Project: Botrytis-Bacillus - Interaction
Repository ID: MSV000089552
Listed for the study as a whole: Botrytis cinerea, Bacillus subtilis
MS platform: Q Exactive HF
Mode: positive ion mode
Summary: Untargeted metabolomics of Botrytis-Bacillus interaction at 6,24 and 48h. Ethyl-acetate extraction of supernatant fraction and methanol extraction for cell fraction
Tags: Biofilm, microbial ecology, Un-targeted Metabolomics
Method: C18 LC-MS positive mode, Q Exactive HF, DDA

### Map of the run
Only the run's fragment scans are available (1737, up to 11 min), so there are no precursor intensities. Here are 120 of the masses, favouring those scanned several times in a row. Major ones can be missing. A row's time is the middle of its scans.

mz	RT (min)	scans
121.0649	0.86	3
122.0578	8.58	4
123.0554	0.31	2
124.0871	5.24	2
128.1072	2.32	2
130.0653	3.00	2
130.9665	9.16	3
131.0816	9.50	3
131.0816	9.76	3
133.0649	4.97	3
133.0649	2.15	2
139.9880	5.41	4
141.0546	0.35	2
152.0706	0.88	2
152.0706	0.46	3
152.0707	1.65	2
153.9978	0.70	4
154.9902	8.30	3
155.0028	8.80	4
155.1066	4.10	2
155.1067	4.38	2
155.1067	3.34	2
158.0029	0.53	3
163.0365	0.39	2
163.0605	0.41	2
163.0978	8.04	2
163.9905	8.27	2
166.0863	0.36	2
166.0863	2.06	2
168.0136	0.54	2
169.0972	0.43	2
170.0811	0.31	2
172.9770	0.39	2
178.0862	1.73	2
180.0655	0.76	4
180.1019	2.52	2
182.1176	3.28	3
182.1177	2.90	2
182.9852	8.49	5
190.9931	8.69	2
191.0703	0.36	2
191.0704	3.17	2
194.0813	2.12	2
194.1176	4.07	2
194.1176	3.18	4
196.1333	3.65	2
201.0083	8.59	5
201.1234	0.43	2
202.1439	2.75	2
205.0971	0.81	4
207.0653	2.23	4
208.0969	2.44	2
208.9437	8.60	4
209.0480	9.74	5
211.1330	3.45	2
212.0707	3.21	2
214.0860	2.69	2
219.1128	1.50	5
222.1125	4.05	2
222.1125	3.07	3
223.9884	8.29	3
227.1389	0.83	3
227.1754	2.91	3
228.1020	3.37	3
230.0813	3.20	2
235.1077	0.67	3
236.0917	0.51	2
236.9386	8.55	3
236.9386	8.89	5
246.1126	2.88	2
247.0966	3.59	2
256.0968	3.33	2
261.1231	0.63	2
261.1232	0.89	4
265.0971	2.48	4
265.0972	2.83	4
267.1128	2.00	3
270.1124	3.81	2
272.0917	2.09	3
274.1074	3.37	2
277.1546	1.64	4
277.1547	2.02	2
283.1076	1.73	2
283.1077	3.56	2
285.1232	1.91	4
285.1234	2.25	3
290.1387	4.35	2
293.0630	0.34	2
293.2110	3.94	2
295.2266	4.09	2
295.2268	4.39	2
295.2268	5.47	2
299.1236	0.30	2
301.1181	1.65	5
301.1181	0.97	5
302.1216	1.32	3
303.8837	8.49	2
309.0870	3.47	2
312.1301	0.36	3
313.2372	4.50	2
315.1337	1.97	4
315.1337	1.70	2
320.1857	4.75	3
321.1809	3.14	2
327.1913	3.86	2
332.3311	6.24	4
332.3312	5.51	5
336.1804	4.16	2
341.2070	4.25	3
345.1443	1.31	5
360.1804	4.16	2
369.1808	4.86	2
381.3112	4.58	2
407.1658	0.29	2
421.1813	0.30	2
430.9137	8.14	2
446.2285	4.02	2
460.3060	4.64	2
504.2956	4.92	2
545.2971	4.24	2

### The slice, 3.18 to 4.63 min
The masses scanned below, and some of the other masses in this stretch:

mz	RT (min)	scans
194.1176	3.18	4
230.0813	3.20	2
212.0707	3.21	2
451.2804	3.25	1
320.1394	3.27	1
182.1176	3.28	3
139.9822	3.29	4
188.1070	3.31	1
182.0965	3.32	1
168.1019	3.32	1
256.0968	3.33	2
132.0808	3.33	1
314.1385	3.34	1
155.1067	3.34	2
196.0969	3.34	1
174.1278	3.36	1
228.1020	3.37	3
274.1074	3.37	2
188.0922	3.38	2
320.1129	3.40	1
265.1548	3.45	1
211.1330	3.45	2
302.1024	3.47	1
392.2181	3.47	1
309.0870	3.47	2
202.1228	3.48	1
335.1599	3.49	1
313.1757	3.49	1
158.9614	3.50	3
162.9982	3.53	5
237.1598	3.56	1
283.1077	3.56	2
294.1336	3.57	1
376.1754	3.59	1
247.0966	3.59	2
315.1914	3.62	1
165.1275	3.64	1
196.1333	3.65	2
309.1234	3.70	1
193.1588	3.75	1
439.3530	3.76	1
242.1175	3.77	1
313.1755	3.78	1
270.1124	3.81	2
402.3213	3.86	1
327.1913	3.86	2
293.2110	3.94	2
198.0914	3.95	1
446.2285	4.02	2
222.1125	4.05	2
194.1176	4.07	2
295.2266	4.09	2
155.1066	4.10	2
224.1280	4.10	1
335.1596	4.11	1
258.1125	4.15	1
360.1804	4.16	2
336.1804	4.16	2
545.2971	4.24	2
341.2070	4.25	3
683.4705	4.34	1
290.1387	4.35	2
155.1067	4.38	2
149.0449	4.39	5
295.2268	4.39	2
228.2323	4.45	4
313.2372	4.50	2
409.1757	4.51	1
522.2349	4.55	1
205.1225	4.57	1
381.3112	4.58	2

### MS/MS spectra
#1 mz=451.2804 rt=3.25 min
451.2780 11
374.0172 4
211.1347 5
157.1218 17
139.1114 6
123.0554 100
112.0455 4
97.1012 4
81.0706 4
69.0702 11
Likely formula C24H39N2O6 ([M]+, ion C24H39N2O6+). Estimated probability 0.71.
Peak assignments:
- 69.0702 C5H9+
- 81.0706 C6H9+
- 123.0554 C6H7N2O+
- 139.1114 C9H15O+
- 157.1218 C9H17O2+
- 451.2780 C24H39N2O6+ (precursor)

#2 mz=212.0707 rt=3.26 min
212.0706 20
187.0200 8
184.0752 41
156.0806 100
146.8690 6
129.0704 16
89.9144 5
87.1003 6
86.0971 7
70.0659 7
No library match. No formula scored well. Losses from the precursor: CO to 184.0752. Low-mass fragments fit 156.0806 C11H10N+, 129.0704 C10H9+.

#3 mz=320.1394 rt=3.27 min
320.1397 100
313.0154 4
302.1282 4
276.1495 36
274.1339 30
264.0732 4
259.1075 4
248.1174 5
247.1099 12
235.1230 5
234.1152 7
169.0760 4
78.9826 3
Likely formula C19H17N3O2 ([M+H]+, ion C19H18N3O2+). Estimated probability 0.71.
Peak assignments:
- 169.0760 C11H9N2+
- 234.1152 C16H14N2+•
- 235.1230 C16H15N2+
- 247.1099 C16H13N3+•
- 274.1339 C18H16N3+
- 276.1495 C18H18N3+
- 320.1397 C19H18N3O2+ (precursor)

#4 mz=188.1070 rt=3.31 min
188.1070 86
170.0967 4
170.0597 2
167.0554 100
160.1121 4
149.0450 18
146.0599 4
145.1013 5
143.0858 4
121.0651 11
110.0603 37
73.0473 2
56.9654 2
Composition C12H14NO+; not identified further. A better scan would help confirm this.

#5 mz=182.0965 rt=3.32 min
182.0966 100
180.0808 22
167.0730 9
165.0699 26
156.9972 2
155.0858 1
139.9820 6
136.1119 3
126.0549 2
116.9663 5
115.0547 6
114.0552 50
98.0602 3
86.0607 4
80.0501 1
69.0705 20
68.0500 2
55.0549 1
Likely formula C13H11N ([M+H]+, ion C13H12N+).

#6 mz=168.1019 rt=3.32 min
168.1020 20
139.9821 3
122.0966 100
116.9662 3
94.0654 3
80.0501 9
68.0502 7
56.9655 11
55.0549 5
Composition C9H14NO2+; not identified further. Possibly formed in the source. Estimated probability 1.00.
Peak assignments:
- 55.0549 C4H7+
- 68.0502 C4H6N+
- 80.0501 C5H6N+
- 122.0966 C8H12N+
- 168.1020 C9H14NO2+ (precursor)

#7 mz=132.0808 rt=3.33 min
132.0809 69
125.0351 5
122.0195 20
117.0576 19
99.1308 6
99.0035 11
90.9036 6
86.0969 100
Composition C9H10N+; not identified further. Possibly formed in the source. Some main peaks are unassigned, so the spectrum may be mixed.

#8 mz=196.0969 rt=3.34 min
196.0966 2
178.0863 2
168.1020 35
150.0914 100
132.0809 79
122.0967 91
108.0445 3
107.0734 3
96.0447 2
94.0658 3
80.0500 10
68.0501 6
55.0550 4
[M+H]+ of C10H13NO3; best candidate, uncertain: 2-(2-formylpyrrol-1-yl)-3-methylbutanoic acid, CC(C)C(C(=O)O)n1cccc1C=O. Estimated probability 0.56.
Ranked candidates for C10H13NO3 [M+H]+:
- 2-(2-formylpyrrol-1-yl)-3-methylbutanoic acid, CC(C)C(C(=O)O)n1cccc1C=O (0.56)
- 5-formyl-4-(2-methylpropyl)-1H-pyrrole-3-carboxylic acid, CC(C)Cc1c(C(=O)O)c[nH]c1C=O (0.04)
- 3-tert-butyl-4-formyl-1H-pyrrole-2-carboxylic acid, CC(C)(C)c1c(C=O)c[nH]c1C(=O)O (0.03)
- none of these (0.37)
Peak assignments:
- 68.0501 C4H6N+
- 80.0500 C5H6N+
- 122.0967 C8H12N+
- 132.0809 C9H10N+
- 150.0914 C9H12NO+
- 168.1020 C9H14NO2+
- 196.0966 C10H14NO3+ (precursor)

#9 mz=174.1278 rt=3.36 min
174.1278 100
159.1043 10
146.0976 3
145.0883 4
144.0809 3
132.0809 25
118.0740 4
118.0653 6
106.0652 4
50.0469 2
[M+H]+ of C12H15N, probably 2,2,4-Trimethyl-1,2-dihydroquinoline, CC1=CC(C)(C)Nc2ccccc21. Estimated probability 0.85. Class: Quinolines and derivatives.
Ranked candidates for C12H15N [M+H]+:
- 2,2,4-Trimethyl-1,2-dihydroquinoline, CC1=CC(C)(C)Nc2ccccc21 (0.85)
- none of these (0.15)
Peak assignments:
- 106.0652 C7H8N+
- 118.0653 C8H8N+
- 132.0809 C9H10N+
- 144.0809 C10H10N+
- 145.0883 C10H11N+•
- 146.0976 C10H12N+
- 159.1043 C11H13N+•
- 174.1278 C12H16N+ (precursor)

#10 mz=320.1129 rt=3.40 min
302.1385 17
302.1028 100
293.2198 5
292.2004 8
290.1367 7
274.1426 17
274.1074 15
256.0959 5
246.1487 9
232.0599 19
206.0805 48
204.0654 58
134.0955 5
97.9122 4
Best ion formula, uncertain: C16H18NO6+. Another ion of the same compound would help confirm this. Estimated probability 0.73.
Peak assignments:
- 204.0654 C11H10NO3+
- 232.0599 C12H10NO4+
- 274.1074 C15H16NO4+
- 302.1028 C16H16NO5+

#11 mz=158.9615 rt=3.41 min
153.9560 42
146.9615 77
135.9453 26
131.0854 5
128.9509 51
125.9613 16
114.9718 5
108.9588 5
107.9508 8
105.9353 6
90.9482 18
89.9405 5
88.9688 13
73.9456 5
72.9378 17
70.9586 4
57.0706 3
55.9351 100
Reads as salt cluster ion. Estimated probability 0.80.

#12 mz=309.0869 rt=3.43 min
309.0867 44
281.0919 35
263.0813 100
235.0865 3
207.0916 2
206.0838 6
[M+H]+ of C17H12N2O4, probably Flazin, O=C(O)c1cc2c([nH]c3ccccc32)c(-c2ccc(CO)o2)n1. Estimated probability 0.76.
Ranked candidates for C17H12N2O4 [M+H]+:
- Flazin, O=C(O)c1cc2c([nH]c3ccccc32)c(-c2ccc(CO)o2)n1 (0.76)
- none of these (0.24)
Peak assignments:
- 263.0813 C16H11N2O2+
- 281.0919 C16H13N2O3+
- 309.0867 C17H13N2O4+ (precursor)

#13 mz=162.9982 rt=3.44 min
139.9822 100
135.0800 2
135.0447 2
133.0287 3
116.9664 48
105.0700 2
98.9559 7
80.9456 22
Reads as inorganic or metal-containing ion. Estimated probability 0.80.

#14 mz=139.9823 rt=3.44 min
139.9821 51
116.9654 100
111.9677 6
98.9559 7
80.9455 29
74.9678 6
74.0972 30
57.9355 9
Reads as inorganic or metal-containing ion. Estimated probability 0.80.

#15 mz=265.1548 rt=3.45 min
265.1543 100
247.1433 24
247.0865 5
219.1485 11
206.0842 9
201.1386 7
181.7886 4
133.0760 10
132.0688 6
Best ion formula, uncertain: C14H21N2O3+. Another ion of the same compound would help confirm this.

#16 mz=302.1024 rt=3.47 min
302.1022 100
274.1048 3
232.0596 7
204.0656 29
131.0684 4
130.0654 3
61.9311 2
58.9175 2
Best ion formula, uncertain: C16H16NO5+. A better scan would help confirm this. Estimated probability 0.78.
Peak assignments:
- 130.0654 C9H8N+
- 204.0656 C11H10NO3+
- 302.1022 C16H16NO5+ (precursor)

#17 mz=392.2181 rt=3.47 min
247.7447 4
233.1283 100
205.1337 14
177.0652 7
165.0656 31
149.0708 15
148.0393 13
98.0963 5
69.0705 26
Best ion formula, uncertain: C20H30N3O5+. Estimated probability 0.77.
Peak assignments:
- 69.0705 C5H9+
- 98.0963 C6H12N+
- 148.0393 C8H6NO2+
- 149.0708 C8H9N2O+
- 165.0656 C8H9N2O2+
- 177.0652 C9H9N2O2+
- 205.1337 C12H17N2O+
- 233.1283 C13H17N2O2+

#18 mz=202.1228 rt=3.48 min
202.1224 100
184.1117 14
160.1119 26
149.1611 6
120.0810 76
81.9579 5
Likely formula C13H15NO ([M+H]+, ion C13H16NO+). Estimated probability 0.89.
Peak assignments:
- 120.0810 C8H10N+
- 160.1119 C11H14N+
- 184.1117 C13H14N+
- 202.1224 C13H16NO+ (precursor)

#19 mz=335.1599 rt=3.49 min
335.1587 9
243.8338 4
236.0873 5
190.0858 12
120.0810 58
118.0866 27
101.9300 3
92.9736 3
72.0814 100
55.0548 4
Best ion formula, uncertain: C17H23N2O5+. Estimated probability 0.66.
Peak assignments:
- 55.0548 C4H7+
- 72.0814 C4H10N+
- 118.0866 C5H12NO2+
- 120.0810 C8H10N+
- 190.0858 C11H12NO2+
- 335.1587 C17H23N2O5+ (precursor)

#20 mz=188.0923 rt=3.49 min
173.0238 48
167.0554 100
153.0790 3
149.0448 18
Reads as siloxane background ion. Estimated probability 0.95.

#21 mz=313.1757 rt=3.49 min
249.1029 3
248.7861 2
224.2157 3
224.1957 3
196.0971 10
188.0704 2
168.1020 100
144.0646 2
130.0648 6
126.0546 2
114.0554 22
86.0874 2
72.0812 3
Likely formula C15H24N2O5 ([M+H]+, ion C15H25N2O5+). Estimated probability 0.78.
Peak assignments:
- 114.0554 C5H8NO2+
- 130.0648 C9H8N+
- 168.1020 C9H14NO2+
- 196.0971 C10H14NO3+

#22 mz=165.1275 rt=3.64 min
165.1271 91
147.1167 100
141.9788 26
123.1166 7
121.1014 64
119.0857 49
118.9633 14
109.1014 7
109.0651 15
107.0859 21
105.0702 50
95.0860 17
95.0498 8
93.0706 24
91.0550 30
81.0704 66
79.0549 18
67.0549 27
Composition C11H17O+; not identified further. Estimated probability 1.00. Class: Organooxygen compounds.
Peak assignments:
- 67.0549 C5H7+
- 79.0549 C6H7+
- 81.0704 C6H9+
- 91.0550 C7H7+
- 93.0706 C7H9+
- 95.0498 C6H7O+
- 95.0860 C7H11+
- 105.0702 C8H9+
- 107.0859 C8H11+
- 109.0651 C7H9O+
- 109.1014 C8H13+
- 119.0857 C9H11+
- 121.1014 C9H13+
- 123.1166 C9H15+
- 147.1167 C11H15+
- 165.1271 C11H17O+ (precursor)

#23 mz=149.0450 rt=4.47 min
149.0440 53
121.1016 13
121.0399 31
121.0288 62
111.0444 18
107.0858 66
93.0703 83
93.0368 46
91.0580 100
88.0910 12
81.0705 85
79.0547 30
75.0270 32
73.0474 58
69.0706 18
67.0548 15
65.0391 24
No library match. No formula scored well. Low-mass fragments fit 111.0444 C6H7O2+, 79.0547 C6H7+.

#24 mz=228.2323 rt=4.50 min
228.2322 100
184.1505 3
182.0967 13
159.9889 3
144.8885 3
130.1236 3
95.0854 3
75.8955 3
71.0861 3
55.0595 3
Best ion formula, uncertain: C14H30NO+.

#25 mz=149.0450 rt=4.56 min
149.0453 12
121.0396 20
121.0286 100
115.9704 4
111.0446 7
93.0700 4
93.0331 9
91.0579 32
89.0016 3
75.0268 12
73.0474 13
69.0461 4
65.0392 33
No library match. No formula scored well. Low-mass fragments fit 121.0396 C6H5N2O+, 111.0446 C6H7O2+.

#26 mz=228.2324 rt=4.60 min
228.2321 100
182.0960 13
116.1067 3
Best ion formula, uncertain: C14H30NO+. A better scan would help confirm this.

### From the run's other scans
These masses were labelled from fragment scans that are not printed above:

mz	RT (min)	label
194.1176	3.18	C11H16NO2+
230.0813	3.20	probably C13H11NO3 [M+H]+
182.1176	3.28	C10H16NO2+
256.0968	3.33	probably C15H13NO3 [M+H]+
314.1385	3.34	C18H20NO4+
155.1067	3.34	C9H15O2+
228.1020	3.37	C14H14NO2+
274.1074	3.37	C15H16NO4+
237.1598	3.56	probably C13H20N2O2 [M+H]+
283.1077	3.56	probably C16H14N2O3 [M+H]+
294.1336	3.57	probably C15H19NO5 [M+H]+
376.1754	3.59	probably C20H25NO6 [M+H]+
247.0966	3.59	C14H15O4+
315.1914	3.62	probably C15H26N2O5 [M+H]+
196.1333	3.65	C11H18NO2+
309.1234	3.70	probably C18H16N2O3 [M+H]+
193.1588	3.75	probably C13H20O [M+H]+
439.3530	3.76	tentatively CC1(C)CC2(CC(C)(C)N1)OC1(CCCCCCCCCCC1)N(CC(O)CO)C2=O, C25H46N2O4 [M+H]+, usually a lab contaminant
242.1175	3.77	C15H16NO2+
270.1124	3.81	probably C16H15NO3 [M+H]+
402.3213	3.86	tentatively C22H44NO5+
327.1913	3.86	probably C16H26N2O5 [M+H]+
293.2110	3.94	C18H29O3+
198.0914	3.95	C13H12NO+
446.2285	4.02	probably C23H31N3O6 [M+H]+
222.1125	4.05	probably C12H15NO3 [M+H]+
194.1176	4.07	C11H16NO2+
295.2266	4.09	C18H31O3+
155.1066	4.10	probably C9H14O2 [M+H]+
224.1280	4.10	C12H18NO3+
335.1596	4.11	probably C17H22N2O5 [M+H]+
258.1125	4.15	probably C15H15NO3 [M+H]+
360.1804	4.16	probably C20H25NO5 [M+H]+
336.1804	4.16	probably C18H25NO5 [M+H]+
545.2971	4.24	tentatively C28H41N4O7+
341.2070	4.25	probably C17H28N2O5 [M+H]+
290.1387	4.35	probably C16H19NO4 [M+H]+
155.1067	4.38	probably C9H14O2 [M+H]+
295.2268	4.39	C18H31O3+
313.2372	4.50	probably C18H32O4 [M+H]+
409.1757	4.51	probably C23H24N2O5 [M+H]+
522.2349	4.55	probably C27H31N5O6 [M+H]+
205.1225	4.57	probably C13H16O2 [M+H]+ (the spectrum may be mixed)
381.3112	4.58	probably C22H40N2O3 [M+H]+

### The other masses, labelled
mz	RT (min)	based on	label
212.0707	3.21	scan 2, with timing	probably [M+H-H2O]+ of the molecule that gives 230.0813 (C13H11NO3)
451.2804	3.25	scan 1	probably C24H39N2O6 [M]+
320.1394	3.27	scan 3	probably C19H17N3O2 [M+H]+
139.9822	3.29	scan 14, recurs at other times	probably an inorganic or metal-containing ion (perhaps background, or a peak's tail)
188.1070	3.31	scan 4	probably C12H14NO+
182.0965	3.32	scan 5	probably C13H11N [M+H]+
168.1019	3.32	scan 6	C9H14NO2+
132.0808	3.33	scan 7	probably C9H10N+ (the spectrum may be mixed)
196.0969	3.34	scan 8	tentatively 2-(2-formylpyrrol-1-yl)-3-methylbutanoic acid, C10H13NO3 [M+H]+
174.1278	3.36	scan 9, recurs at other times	likely 2,2,4-Trimethyl-1,2-dihydroquinoline, C12H15N [M+H]+, usually a lab contaminant (perhaps background, or a peak's tail)
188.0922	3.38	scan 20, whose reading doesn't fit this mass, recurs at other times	unassigned (perhaps background, or a peak's tail)
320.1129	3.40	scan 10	tentatively C16H18NO6+
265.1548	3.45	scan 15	tentatively C14H21N2O3+
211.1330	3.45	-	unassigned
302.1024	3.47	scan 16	tentatively C16H16NO5+
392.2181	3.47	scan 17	tentatively C20H30N3O5+
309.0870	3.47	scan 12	likely Flazin, C17H12N2O4 [M+H]+
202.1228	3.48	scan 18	probably C13H15NO [M+H]+
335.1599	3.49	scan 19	tentatively C17H23N2O5+
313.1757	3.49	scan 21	probably C15H24N2O5 [M+H]+
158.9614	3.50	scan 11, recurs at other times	probably a salt cluster ion (perhaps background, or a peak's tail)
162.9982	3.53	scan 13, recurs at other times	probably an inorganic or metal-containing ion (perhaps background, or a peak's tail)
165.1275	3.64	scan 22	C11H17O+
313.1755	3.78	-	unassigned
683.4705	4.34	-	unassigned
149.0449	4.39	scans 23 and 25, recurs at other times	unassigned (perhaps background, or a peak's tail)
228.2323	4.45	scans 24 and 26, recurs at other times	tentatively C14H30NO+ (perhaps background, or a peak's tail)

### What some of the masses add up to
- At 3.20 min, 2 masses probably come from one molecule, C13H11NO3: 230.0813 [M+H]+ and 212.0707 [M+H-H2O]+.